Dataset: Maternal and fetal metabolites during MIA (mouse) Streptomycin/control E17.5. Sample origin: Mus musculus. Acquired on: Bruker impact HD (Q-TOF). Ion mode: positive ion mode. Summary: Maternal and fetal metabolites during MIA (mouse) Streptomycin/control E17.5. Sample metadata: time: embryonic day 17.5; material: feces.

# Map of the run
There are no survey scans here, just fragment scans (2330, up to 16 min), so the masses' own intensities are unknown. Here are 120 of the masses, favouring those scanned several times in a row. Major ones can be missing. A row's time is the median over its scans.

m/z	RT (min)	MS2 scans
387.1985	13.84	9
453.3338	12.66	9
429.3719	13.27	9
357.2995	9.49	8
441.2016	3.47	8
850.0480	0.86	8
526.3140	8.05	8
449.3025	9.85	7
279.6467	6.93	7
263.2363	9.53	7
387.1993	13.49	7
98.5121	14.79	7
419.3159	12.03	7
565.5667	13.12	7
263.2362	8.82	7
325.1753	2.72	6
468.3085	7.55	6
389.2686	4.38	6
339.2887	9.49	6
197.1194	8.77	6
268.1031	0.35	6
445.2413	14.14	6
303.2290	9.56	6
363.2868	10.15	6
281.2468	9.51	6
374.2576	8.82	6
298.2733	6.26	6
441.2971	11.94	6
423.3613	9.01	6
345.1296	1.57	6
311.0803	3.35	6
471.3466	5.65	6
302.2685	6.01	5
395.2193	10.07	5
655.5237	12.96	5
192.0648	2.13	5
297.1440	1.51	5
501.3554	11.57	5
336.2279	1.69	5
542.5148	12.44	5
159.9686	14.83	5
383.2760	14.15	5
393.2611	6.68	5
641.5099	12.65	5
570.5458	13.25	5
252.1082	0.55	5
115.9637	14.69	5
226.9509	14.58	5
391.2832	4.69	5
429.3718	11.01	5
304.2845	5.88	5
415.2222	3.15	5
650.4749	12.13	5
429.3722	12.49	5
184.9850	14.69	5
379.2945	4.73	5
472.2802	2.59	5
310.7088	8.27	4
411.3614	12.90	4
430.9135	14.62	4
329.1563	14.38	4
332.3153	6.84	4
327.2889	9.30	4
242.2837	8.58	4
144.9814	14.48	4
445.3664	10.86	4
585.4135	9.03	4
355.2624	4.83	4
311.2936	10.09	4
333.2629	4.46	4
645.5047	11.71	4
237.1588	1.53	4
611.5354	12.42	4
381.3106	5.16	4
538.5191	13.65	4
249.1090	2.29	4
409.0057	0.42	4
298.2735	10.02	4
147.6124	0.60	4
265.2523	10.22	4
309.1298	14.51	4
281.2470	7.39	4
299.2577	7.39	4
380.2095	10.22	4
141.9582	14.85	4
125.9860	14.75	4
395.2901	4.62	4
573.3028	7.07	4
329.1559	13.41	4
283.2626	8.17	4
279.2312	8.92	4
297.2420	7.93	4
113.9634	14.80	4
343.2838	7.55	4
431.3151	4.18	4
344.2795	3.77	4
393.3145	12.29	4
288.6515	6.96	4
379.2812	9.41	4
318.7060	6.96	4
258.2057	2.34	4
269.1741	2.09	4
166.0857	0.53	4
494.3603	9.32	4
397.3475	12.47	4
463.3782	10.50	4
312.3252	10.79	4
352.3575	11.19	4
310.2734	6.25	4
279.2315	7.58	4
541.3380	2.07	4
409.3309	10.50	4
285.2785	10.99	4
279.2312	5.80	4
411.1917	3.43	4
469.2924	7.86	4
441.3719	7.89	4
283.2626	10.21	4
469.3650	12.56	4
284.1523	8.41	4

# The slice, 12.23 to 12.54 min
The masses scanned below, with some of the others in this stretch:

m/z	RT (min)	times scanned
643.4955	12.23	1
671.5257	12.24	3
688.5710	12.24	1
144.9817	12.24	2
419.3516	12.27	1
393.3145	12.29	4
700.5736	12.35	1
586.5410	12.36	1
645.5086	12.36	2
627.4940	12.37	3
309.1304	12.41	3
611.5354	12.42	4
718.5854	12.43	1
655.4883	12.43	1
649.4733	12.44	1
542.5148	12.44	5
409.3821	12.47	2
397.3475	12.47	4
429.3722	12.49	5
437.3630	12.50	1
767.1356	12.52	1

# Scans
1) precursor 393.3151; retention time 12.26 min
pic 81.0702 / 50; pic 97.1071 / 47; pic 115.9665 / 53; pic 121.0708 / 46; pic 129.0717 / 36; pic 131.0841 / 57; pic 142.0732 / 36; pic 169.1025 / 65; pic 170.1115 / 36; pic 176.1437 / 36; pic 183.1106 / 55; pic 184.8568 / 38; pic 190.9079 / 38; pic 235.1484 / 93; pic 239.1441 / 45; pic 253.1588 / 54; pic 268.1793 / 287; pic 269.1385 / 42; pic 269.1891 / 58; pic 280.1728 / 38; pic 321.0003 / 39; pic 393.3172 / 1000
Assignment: Small ions: 81.0702 C6H9+.

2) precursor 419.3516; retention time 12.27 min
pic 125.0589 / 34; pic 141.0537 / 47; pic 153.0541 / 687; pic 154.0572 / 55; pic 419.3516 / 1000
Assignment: Ion C27H47O3+, likely [M+H]+ of C27H46O3; structure open.
Fragment ions:
  419.3516 = C27H47O3+ precursor
  153.0541 = C8H9O3+
  141.0537 = C7H9O3+
  125.0589 = C7H9O2+
Possible structures for C27H46O3 [M+H]+ (probability):
  CCCCCCCCCCCCCCCCCCCCC1=CC(=O)C=C(OC)C1=O (in silico): 0.08
  COc1c(O)cc(O)cc1CCC(C)CCCC(C)CCCC(C)CCC=C(C)C: 0.04
  not listed: 0.88

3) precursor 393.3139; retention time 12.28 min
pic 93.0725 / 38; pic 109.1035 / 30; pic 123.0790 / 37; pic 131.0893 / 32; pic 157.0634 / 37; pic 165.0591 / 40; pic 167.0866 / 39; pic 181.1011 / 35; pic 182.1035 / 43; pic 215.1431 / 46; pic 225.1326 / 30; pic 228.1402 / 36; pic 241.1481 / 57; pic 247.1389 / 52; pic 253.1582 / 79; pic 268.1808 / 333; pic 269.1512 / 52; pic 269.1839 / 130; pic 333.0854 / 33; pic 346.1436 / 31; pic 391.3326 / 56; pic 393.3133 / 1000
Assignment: Tentative composition C28H41O+. This scan alone may not settle the call.

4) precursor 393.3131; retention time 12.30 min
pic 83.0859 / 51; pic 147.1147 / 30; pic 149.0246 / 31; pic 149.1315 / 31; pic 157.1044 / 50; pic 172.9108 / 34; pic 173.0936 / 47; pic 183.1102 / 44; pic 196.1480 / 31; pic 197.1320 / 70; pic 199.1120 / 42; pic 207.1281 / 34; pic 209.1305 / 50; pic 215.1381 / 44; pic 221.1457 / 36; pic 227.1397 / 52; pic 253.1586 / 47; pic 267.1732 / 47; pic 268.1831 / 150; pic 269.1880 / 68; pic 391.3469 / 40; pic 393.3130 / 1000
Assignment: Tentative composition C28H41O+. This scan alone may not settle the call.

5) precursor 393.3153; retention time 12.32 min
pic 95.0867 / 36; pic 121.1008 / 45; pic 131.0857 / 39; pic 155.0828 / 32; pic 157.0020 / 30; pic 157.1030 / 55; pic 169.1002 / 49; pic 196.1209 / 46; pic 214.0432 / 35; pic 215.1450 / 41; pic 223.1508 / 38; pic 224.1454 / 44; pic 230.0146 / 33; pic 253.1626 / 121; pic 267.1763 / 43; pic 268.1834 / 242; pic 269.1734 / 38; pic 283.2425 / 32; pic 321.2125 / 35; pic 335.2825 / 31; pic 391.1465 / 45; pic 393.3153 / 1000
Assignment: Tentative composition C28H41O+. This scan alone may not settle the call.

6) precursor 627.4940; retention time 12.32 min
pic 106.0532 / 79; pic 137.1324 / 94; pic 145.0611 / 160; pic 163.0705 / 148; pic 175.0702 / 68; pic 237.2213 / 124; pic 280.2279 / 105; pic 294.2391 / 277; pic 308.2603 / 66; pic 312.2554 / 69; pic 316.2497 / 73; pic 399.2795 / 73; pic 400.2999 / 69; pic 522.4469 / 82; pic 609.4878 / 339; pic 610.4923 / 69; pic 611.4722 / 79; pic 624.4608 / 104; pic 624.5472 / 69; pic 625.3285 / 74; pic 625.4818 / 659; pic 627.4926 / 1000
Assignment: The ion is C35H67N2O7+. This scan alone may not settle the call.

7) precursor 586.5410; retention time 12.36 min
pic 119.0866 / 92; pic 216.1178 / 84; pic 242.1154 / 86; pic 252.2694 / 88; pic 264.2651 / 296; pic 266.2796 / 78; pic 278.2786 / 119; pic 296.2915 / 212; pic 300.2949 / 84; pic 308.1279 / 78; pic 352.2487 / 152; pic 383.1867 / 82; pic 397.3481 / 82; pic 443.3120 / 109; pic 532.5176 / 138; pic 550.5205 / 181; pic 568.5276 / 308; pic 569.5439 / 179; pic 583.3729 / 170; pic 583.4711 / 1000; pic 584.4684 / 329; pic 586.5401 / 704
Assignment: Tentative composition C35H72NO5+. Much of the strong signal is not assigned to this ion.

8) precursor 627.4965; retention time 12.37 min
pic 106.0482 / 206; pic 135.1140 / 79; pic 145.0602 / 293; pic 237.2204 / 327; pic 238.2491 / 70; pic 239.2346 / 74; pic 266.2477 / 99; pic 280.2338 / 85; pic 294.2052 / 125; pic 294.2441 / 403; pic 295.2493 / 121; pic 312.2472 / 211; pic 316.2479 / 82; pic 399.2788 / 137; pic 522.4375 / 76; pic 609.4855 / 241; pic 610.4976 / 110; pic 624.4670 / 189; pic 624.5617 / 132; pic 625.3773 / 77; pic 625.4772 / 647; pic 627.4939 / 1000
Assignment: Tentative composition C35H67N2O7+. This scan alone may not settle the call.

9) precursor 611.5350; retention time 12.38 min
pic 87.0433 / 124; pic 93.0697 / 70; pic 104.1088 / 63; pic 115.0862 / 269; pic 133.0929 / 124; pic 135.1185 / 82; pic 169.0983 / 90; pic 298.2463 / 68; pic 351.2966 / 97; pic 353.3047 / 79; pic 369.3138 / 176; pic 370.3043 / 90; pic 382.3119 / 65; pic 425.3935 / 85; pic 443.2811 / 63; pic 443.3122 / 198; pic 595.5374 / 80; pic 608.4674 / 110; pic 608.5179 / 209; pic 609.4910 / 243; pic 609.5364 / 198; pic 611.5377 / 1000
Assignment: Tentative composition C36H71N2O5+.

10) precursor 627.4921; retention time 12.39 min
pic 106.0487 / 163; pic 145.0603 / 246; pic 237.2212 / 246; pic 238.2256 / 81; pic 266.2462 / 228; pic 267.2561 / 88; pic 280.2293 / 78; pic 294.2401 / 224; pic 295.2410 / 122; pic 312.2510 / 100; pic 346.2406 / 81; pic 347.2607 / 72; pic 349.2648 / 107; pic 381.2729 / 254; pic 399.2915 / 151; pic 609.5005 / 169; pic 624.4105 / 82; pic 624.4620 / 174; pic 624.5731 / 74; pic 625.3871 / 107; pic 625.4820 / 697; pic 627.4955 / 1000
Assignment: The ion is C35H67N2O7+. This scan alone may not settle the call.

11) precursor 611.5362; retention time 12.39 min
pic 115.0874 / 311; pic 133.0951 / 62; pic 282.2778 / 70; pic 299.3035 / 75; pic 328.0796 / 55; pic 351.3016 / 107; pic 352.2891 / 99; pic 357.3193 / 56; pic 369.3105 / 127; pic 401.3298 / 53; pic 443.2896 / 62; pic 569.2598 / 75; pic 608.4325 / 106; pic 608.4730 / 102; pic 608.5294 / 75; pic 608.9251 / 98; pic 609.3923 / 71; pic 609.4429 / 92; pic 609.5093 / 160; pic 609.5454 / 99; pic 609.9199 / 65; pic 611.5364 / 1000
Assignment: Tentative composition C36H71N2O5+. This scan alone may not settle the call.

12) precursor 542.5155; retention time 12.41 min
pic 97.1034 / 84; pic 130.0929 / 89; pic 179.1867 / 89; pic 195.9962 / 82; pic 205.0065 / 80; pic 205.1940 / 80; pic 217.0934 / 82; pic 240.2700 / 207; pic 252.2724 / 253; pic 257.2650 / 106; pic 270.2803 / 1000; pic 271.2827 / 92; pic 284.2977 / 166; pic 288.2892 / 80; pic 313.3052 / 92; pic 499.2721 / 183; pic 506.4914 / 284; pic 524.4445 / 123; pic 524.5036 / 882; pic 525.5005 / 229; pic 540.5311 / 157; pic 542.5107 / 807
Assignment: Tentative composition C33H68NO4+.

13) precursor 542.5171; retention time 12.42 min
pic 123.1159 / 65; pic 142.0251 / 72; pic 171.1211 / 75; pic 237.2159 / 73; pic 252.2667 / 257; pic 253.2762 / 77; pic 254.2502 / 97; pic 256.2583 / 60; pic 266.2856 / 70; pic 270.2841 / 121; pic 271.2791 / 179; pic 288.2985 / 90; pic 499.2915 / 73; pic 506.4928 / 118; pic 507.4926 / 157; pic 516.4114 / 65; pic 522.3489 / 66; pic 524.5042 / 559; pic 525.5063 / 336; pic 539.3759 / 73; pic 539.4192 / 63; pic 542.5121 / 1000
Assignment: Losses from the precursor: H2O to 524.5042. Small ions: 123.1159 C9H15+.

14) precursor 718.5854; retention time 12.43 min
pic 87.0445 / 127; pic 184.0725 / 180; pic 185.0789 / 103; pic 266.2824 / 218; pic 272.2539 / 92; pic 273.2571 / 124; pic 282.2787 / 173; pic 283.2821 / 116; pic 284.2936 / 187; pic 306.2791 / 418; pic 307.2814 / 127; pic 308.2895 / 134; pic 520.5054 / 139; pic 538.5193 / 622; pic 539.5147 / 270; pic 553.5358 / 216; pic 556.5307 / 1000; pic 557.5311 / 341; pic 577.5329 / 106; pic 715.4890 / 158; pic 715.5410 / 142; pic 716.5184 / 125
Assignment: Tentatively the lipid HexCer 34:0;O3 (C40H79NO9, [M+H]+). This scan alone may not settle the call.
Fragment ions:
  556.5307 = C34H70NO4+
  539.5147 = C38H67O+
  538.5193 = C34H68NO3+
  520.5054 = C34H66NO2+
  306.2791 = C20H36NO+
  284.2936 = C18H38NO+
  282.2787 = C18H36NO+
  273.2571 = C20H33+
  266.2824 = C18H36N+
  87.0445 = C4H7O2+

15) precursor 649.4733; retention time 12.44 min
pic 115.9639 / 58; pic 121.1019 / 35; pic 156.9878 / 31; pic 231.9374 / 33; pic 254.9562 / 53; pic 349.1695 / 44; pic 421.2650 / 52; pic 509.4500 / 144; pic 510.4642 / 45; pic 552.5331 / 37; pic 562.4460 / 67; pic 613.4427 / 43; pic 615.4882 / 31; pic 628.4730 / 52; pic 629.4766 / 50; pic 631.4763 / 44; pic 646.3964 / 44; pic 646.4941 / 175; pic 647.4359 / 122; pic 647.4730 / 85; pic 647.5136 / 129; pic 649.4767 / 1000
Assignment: Tentative composition C35H66N2NaO7+. Another ion of the same compound would help confirm this.

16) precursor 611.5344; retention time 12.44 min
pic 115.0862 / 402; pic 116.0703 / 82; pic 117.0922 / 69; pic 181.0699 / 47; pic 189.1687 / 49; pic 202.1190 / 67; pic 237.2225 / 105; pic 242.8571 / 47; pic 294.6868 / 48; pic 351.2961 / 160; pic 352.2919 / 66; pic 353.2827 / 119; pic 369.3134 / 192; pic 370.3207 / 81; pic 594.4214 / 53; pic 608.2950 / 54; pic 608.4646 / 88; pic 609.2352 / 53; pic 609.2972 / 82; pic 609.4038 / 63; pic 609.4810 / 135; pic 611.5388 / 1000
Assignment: Small ions: 116.0703 C5H10NO2+, 115.0862 C5H11N2O+.

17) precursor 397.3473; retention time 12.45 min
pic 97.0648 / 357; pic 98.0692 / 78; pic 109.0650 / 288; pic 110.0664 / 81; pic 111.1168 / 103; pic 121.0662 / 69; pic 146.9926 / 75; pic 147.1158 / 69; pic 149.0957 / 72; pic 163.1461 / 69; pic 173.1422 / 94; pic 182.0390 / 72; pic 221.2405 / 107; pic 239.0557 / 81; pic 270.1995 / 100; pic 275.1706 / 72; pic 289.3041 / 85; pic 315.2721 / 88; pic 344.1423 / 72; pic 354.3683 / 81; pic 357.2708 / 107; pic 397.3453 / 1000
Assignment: Small ions: 149.0957 C10H13O+, 147.1158 C11H15+, 111.1168 C8H15+, 109.0650 C7H9O+, 97.0648 C6H9O+. Formula candidates: C28H45O+ 0.15.

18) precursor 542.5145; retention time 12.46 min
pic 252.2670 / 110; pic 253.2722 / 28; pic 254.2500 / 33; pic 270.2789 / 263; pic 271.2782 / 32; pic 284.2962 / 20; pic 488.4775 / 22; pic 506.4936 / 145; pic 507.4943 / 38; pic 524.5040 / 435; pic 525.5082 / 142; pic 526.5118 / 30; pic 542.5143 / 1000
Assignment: Ion C33H68NO4+, likely [M+H]+ of C33H67NO4; structure open.
Fragment ions:
  542.5143 = C33H68NO4+ precursor
  524.5040 = C33H66NO3+
  506.4936 = C33H64NO2+
  270.2789 = C17H36NO+
  252.2670 = C17H34N+

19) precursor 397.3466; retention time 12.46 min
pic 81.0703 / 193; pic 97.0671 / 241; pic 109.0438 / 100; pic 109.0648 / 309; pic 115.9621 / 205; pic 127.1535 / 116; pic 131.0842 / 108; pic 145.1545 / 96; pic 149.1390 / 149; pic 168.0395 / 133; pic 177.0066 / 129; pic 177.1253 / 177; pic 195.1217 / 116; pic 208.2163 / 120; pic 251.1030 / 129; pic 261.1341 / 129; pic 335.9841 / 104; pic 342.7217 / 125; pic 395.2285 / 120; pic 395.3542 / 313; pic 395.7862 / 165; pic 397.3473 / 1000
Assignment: Small ions: 168.0395 C6H6N3O3+, 149.1390 C5H17N4O+, 109.0648 C7H9O+, 81.0703 C6H9+.

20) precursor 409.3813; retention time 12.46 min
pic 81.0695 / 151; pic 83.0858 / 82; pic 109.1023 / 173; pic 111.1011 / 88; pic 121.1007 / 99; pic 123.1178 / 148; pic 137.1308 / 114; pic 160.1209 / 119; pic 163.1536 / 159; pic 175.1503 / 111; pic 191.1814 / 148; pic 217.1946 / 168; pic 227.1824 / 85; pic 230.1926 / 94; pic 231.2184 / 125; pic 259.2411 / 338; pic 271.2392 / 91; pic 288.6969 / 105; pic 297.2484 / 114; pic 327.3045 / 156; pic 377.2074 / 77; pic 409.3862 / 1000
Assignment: Small ions: 121.1007 C9H13+, 83.0858 C6H11+, 81.0695 C6H9+.

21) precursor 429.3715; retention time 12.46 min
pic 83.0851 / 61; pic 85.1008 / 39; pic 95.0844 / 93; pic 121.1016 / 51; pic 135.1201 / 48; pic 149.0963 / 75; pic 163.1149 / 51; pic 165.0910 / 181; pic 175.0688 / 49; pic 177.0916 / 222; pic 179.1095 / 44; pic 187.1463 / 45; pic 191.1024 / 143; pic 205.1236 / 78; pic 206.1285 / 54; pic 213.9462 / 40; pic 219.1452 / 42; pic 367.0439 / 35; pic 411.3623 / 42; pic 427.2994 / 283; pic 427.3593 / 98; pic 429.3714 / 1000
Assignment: Tentative composition C29H49O2+.

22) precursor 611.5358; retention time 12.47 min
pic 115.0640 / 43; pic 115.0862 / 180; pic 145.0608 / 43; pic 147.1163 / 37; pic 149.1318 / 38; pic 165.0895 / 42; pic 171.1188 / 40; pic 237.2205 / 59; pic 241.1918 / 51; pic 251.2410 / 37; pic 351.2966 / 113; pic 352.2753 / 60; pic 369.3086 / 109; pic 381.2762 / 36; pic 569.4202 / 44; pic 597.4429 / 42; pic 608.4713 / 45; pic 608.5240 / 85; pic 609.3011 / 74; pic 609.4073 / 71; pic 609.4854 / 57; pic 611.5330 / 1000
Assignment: Tentative composition C36H71N2O5+. This scan alone may not settle the call.

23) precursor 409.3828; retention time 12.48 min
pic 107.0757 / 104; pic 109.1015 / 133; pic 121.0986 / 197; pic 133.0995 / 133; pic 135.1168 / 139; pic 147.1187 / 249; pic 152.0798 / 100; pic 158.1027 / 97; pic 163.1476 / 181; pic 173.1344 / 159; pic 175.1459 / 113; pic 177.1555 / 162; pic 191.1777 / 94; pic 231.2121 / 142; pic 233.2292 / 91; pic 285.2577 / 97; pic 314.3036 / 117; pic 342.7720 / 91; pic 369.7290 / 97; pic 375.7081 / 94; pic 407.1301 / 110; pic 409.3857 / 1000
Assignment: Small ions: 163.1476 C12H19+, 135.1168 C10H15+, 109.1015 C8H13+.

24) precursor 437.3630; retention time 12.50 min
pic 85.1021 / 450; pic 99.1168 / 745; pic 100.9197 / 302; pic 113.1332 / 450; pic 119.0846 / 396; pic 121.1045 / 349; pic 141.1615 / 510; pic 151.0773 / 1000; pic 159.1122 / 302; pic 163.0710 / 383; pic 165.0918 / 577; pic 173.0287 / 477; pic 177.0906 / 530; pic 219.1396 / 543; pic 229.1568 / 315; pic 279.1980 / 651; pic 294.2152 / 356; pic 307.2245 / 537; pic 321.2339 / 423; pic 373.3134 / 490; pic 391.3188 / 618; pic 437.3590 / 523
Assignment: Tentative composition C27H49O4+. This scan alone may not settle the call.

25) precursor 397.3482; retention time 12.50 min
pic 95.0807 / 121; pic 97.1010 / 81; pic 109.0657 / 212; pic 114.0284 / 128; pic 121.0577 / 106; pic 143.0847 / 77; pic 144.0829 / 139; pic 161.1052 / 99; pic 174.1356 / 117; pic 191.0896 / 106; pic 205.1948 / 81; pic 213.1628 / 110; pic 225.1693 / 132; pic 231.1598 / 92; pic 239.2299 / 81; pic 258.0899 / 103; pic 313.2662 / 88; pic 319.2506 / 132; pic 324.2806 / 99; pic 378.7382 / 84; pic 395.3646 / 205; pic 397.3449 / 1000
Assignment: Small ions: 143.0847 C11H11+, 97.1010 C7H13+.

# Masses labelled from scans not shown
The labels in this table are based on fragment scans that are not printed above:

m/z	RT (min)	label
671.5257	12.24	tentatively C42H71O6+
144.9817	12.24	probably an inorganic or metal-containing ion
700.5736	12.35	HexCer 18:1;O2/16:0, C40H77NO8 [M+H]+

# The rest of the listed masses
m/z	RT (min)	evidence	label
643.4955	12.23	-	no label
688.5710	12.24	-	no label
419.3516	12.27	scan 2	probably C27H46O3 [M+H]+
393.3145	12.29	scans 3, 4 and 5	tentatively C28H41O+
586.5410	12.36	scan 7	tentatively C35H72NO5+ (the spectrum may be mixed)
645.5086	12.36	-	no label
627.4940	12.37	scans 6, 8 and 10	probably C35H67N2O7+
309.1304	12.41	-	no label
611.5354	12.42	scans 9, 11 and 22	tentatively C36H71N2O5+
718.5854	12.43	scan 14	tentatively HexCer 34:0;O3, C40H79NO9 [M+H]+
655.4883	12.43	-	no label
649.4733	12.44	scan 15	tentatively C35H66N2NaO7+
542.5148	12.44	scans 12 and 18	probably C33H67NO4 [M+H]+
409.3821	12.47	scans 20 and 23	no label
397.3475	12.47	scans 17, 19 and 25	no label
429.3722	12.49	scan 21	tentatively C29H49O2+
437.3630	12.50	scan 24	tentatively C27H49O4+
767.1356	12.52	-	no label